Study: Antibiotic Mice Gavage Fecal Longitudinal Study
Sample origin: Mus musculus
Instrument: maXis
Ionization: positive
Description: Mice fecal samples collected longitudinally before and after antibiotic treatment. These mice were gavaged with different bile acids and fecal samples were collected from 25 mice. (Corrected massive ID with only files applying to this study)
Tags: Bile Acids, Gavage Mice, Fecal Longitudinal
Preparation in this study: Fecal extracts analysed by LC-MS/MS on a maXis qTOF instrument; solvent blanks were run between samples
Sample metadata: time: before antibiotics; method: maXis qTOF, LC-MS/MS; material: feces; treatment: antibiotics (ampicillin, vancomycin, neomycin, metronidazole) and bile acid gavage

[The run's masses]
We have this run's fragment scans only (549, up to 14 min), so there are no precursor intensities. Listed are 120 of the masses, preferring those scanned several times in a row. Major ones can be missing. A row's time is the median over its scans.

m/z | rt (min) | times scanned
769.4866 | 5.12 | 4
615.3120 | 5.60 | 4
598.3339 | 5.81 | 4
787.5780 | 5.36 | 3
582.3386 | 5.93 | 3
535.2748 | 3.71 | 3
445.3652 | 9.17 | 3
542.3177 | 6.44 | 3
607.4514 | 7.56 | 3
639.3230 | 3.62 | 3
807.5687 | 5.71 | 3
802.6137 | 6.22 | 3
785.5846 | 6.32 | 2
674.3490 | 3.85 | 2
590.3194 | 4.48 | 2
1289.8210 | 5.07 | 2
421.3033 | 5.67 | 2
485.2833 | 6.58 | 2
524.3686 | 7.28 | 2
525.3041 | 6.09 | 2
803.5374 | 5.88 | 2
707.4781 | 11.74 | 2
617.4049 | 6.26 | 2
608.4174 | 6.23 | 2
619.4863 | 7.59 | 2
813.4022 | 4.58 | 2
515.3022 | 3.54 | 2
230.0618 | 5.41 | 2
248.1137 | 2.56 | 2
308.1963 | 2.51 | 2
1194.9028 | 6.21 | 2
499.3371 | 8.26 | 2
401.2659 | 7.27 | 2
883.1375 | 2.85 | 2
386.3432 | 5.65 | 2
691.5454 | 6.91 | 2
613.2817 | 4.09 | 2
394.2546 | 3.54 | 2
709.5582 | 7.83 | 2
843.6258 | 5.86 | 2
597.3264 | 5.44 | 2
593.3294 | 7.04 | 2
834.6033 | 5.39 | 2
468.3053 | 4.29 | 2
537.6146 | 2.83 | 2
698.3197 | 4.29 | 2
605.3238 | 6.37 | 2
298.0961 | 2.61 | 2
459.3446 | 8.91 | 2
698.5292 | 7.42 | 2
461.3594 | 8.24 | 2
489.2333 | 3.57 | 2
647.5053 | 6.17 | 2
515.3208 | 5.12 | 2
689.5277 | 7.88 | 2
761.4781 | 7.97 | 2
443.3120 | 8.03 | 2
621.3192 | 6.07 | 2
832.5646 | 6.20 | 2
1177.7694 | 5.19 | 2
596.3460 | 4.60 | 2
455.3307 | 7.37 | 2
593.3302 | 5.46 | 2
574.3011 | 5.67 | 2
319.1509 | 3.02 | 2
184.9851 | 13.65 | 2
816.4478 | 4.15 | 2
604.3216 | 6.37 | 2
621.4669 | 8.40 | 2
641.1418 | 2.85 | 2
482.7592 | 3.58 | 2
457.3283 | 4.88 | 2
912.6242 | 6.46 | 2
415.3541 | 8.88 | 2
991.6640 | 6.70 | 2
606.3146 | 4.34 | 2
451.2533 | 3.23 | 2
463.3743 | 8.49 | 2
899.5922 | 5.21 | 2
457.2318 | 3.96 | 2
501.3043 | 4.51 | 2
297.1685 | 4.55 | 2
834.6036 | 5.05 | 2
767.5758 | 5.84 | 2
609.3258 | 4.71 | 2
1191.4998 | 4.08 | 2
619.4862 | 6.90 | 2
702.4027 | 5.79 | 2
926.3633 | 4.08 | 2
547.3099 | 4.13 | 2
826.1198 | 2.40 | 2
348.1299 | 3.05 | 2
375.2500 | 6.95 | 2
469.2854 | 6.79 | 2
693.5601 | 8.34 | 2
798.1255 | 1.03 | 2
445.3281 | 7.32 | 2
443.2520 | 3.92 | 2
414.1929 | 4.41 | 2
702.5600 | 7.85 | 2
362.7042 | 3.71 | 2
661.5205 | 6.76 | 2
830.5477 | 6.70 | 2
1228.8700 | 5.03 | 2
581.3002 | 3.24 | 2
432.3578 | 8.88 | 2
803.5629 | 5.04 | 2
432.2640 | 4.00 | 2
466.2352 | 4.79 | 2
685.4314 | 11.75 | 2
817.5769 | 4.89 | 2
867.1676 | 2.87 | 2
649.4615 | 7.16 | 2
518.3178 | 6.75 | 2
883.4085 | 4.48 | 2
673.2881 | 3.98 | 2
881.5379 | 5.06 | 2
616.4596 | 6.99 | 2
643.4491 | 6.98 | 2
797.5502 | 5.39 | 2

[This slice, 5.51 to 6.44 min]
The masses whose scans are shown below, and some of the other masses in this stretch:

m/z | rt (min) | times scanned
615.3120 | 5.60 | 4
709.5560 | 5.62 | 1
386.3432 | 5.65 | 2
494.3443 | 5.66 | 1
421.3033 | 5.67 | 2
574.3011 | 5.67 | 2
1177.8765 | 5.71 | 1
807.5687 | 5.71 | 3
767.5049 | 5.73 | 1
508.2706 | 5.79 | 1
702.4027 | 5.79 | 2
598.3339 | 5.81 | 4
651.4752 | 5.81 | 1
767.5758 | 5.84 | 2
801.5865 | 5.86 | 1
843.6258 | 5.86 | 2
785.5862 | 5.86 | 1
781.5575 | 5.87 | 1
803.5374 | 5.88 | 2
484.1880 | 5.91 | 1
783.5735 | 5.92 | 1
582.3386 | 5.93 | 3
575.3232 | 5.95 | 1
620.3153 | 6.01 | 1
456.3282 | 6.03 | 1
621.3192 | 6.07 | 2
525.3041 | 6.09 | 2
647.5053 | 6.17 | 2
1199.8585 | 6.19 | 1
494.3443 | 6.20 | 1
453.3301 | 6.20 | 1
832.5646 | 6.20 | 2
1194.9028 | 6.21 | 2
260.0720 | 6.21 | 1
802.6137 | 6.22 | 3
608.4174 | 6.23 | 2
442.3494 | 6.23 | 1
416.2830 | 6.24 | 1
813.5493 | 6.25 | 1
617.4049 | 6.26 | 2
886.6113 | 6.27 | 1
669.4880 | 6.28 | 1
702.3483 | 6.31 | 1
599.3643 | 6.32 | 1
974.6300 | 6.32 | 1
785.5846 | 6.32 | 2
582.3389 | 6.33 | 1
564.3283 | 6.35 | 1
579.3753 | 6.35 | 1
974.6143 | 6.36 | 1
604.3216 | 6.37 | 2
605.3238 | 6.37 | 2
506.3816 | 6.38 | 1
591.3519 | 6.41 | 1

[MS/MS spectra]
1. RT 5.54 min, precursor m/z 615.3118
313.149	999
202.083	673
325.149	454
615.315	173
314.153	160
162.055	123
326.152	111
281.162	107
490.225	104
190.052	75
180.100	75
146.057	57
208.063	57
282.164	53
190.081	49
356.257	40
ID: Tentatively Urobilinogen, CCC1=C(C)C(Cc2[nH]c(Cc3[nH]c(CC4NC(=O)C(C)=C4CC)c(C)c3CCC(=O)O)c(CCC(=O)O)c2C)NC1=O (C33H44N4O6, [M+Na]+). Class: Tetrapyrroles and derivatives.
Ranked candidates for C33H44N4O6 [M+Na]+: Urobilinogen, CCC1=C(C)C(Cc2[nH]c(Cc3[nH]c(CC4NC(=O)C(C)=C4CC)c(C)c3CCC(=O)O)c(CCC(=O)O)c2C)NC1=O (0.70) | CCC1=C(C)C(Cc2[nH]c(Cc3[nH]c(CC4NC(=O)C(CC)=C4C)c(C)c3CCC(=O)O)c(CCC(=O)O)c2C)NC1=O (0.08) | none of these (0.22)

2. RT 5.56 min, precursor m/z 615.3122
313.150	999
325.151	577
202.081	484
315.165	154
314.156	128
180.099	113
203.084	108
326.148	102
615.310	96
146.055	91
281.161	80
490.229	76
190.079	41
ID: Likely Urobilinogen, CCC1=C(C)C(Cc2[nH]c(Cc3[nH]c(CC4NC(=O)C(C)=C4CC)c(C)c3CCC(=O)O)c(CCC(=O)O)c2C)NC1=O (C33H44N4O6, [M+Na]+).
Ranked candidates for C33H44N4O6 [M+Na]+: Urobilinogen, CCC1=C(C)C(Cc2[nH]c(Cc3[nH]c(CC4NC(=O)C(C)=C4CC)c(C)c3CCC(=O)O)c(CCC(=O)O)c2C)NC1=O (0.70) | CCC1=C(C)C(Cc2[nH]c(Cc3[nH]c(CC4NC(=O)C(CC)=C4C)c(C)c3CCC(=O)O)c(CCC(=O)O)c2C)NC1=O (0.08) | none of these (0.22)

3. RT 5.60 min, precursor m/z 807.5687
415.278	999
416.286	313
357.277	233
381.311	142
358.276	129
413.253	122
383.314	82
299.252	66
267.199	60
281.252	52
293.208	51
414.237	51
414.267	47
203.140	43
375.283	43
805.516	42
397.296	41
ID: Tentative composition C48H80NaO8+. A better scan would help confirm this.

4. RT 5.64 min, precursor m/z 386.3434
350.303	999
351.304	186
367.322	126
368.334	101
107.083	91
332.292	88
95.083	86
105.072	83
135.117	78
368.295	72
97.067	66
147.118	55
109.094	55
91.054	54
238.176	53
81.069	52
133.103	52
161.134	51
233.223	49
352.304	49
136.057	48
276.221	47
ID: Precursor loses H2O to 368.334. Fragments with one fitting formula: 135.117 C10H15+, 91.054 C7H7+, 81.069 C6H9+.

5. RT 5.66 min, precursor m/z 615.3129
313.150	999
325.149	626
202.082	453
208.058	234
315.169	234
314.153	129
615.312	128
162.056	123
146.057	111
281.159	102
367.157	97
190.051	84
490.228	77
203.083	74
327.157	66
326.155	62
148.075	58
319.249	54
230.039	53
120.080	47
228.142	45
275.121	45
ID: Tentatively Urobilinogen, CCC1=C(C)C(Cc2[nH]c(Cc3[nH]c(CC4NC(=O)C(C)=C4CC)c(C)c3CCC(=O)O)c(CCC(=O)O)c2C)NC1=O (C33H44N4O6, [M+Na]+). Class: Tetrapyrroles and derivatives. A better scan would help confirm this.
Ranked candidates for C33H44N4O6 [M+Na]+: Urobilinogen, CCC1=C(C)C(Cc2[nH]c(Cc3[nH]c(CC4NC(=O)C(C)=C4CC)c(C)c3CCC(=O)O)c(CCC(=O)O)c2C)NC1=O (0.51) | CCC1=C(C)C(Cc2[nH]c(Cc3[nH]c(CC4NC(=O)C(CC)=C4C)c(C)c3CCC(=O)O)c(CCC(=O)O)c2C)NC1=O (0.14) | none of these (0.35)

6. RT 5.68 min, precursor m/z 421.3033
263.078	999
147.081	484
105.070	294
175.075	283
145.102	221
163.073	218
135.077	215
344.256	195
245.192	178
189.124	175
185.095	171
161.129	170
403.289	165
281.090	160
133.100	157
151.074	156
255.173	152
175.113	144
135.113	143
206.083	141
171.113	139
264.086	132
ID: Fragments with one fitting formula: 145.102 C11H13+, 105.070 C8H9+.

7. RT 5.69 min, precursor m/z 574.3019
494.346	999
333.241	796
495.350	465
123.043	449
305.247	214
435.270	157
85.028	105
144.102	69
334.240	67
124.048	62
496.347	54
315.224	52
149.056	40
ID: Precursor loses SO3 to 494.346. C28H48NO9S+; most likely C28H47NO9S as [M+H]+. No structure assigned.
Ranked candidates for C28H47NO9S [M+H]+: C[N+](C)(C)CC(CC(=O)[O-])OC(=O)CCCCCCCCCCCCCCc1cc(O)cc(OS(=O)(=O)O)c1 (in silico) (0.21) | none of these (0.79)

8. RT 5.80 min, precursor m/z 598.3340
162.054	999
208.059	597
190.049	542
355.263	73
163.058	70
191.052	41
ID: Formula candidates: C32H49NNaO8+ 0.15.

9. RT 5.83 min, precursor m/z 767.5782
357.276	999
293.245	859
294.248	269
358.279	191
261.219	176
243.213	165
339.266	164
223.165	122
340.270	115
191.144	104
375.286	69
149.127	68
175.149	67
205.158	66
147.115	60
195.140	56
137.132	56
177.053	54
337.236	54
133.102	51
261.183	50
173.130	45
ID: Tentative composition C48H79O7+. A better scan would help confirm this.

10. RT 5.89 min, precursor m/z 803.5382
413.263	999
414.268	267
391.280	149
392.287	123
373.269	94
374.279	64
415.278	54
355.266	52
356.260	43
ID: Composition C48H76NaO8+; not identified further. A better scan would help confirm this.

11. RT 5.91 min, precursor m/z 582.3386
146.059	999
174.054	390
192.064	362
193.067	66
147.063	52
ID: Tentative composition C34H48NO7+. Class: Steroids and steroid derivatives. A better scan would help confirm this.

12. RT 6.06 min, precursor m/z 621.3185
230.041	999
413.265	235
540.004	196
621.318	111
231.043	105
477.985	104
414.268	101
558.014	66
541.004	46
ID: Tentative composition C31H50NaO11+.

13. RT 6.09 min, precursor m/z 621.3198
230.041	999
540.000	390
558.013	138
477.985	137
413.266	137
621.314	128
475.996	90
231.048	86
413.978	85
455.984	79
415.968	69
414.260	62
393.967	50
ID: Tentative composition C31H50NaO11+.

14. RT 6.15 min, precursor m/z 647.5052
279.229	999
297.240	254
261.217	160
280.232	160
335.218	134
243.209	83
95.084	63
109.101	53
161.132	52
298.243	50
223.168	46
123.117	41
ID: Tentative composition C36H71O9+. A better scan would help confirm this. Some main peaks are unassigned, so the spectrum may be mixed.

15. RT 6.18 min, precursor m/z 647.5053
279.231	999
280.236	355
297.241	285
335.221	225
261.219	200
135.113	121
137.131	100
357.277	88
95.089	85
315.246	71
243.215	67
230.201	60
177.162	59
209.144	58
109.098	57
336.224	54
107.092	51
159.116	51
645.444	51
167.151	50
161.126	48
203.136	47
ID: Tentative composition C36H71O9+. A better scan would help confirm this.
Ranked candidates for C36H70O9 [M+H]+: O=C(O)CCCCCCCC(O)C(O)CCCCCCCCOC(=O)CCCCCCCC(O)C(O)CCCCCCCCO (0.15) | none of these (0.85)

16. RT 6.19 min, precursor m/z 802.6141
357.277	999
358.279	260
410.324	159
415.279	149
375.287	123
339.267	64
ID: Tentative composition C48H84NO8+. Another ion of the same compound would help confirm this.

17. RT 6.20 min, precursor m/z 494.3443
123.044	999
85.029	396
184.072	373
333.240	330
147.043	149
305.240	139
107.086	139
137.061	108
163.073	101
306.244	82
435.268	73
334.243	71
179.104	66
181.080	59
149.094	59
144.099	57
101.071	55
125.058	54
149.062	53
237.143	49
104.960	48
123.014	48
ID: Fragments with one fitting formula: 123.044 C7H7O2+, 107.086 C8H11+, 101.071 C4H9N2O+, 85.029 C4H5O2+.

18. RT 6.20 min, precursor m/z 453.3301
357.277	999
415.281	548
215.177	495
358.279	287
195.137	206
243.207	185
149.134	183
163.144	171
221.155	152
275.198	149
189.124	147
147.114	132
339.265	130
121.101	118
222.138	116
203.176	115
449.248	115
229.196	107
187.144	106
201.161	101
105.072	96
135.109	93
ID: Fragments with one fitting formula: 121.101 C9H13+.

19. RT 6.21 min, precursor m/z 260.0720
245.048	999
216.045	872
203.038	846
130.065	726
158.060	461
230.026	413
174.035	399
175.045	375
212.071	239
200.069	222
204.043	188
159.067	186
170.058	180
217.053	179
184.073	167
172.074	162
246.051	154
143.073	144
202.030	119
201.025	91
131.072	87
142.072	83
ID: Fragments with one fitting formula: 130.065 C9H8N+. Often a marker: 130.065 (indole methylene); isomers are possible. Formula candidates: C14H11FNO3+ 0.17.

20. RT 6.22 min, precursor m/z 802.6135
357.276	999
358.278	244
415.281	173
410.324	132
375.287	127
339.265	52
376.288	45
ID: Tentative composition C48H84NO8+. Another ion of the same compound would help confirm this.

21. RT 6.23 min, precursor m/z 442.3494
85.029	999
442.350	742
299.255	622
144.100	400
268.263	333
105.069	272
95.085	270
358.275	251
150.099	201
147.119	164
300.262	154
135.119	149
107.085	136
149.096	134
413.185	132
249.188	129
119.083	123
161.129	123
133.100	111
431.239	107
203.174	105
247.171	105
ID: Tentative composition C25H48NO5+. A better scan would help confirm this.

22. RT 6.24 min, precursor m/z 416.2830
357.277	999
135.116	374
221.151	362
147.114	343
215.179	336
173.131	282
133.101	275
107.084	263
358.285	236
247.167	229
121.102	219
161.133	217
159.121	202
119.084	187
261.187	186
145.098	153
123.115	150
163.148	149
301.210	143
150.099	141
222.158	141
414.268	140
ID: Likely Deoxycholic acid, CC(CCC(=O)O)C1CCC2C3CCC4CC(O)CCC4(C)C3CC(O)C12C or a close isomer (C24H40O4, [M+Na]+). The selected precursor is its M+1 isotope peak.

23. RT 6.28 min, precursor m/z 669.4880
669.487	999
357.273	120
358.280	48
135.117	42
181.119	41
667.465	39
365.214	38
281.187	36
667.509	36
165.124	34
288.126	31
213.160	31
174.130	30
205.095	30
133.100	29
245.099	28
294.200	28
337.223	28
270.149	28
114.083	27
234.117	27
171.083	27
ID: Fragments with one fitting formula: 135.117 C10H15+, 133.100 C10H13+.

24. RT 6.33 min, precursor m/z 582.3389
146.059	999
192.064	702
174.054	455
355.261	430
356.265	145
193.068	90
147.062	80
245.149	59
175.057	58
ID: C34H48NO7+; most likely C34H47NO7 as [M+H]+. No structure assigned. Class: Steroids and steroid derivatives. A better scan would help confirm this.
Ranked candidates for C34H47NO7 [M+H]+: CC(CCC(=O)O)C1CCC2C3C(O)CC4CC(OC(=O)CC5C(=O)Nc6ccccc65)CCC4(C)C3CC(O)C12C (in silico) (0.13) | none of these (0.87)

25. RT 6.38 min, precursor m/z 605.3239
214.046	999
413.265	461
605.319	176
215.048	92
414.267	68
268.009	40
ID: Tentative composition C34H47NNaO7+. The selected precursor is its M+1 isotope peak.

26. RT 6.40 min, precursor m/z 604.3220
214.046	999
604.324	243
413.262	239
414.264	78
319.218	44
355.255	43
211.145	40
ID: Comes out with scan 24, and together they fit one molecule, C34H47NO7, as [M+H]+ there and [M+Na]+ here. So this ion is probably C34H47NNaO7+.
Ranked candidates for C34H47NO7 [M+Na]+: CC(CCC(=O)O)C1CCC2C3C(O)CC4CC(OC(=O)CC5C(=O)Nc6ccccc65)CCC4(C)C3CC(O)C12C (in silico) (0.20) | none of these (0.80)

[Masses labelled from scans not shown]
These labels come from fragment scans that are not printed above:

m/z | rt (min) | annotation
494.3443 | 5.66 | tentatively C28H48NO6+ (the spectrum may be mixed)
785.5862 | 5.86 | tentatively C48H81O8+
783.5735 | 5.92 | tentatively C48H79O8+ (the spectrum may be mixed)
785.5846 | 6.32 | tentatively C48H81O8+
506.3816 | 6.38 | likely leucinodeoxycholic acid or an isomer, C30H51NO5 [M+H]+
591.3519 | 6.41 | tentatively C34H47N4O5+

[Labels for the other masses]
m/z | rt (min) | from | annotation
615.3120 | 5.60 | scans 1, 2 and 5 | likely Urobilinogen, C33H44N4O6 [M+Na]+
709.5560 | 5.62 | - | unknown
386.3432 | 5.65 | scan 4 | unknown
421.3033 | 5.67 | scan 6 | unknown
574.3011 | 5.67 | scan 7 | probably C28H47NO9S [M+H]+
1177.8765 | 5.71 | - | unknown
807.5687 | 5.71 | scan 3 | tentatively C48H80NaO8+
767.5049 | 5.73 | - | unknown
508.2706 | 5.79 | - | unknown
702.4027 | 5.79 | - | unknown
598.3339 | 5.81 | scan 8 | unknown
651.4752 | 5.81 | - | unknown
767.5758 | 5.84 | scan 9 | tentatively C48H79O7+
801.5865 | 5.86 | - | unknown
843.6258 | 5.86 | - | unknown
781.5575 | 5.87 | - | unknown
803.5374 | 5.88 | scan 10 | probably C48H76NaO8+
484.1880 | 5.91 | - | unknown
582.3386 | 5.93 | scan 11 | tentatively C34H48NO7+
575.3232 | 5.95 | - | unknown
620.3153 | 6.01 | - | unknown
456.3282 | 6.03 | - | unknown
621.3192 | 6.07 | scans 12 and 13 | tentatively C31H50NaO11+
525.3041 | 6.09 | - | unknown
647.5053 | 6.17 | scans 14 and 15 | tentatively C36H71O9+ (the spectrum may be mixed)
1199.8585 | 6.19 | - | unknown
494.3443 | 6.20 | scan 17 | unknown
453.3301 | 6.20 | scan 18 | unknown
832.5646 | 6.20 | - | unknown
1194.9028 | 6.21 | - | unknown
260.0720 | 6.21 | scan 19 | unknown
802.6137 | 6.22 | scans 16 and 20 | tentatively C48H84NO8+
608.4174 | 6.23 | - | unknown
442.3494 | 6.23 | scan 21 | tentatively C25H48NO5+
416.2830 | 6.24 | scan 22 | perhaps an isotope peak of C24H40NaO4+
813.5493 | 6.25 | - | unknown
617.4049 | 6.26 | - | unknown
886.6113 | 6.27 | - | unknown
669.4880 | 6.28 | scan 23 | unknown
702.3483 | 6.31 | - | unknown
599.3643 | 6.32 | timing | probably [M+NH4]+ of the molecule that gives 582.3389 (C34H47NO7)
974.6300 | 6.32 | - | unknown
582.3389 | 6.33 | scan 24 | probably C34H47NO7 [M+H]+
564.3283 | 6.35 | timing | probably [M+H-H2O]+ of the molecule that gives 582.3389 (C34H47NO7)
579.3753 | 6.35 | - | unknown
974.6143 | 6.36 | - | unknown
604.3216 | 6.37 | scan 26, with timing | probably [M+Na]+ of the molecule that gives 582.3389 (C34H47NO7)
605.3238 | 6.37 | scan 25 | perhaps an isotope peak of C34H47NNaO7+

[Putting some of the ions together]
- At 6.33 min, 4 masses probably come from one molecule, C34H47NO7: 582.3389 [M+H]+, 604.3216 [M+Na]+, 599.3643 [M+NH4]+ and 564.3283 [M+H-H2O]+.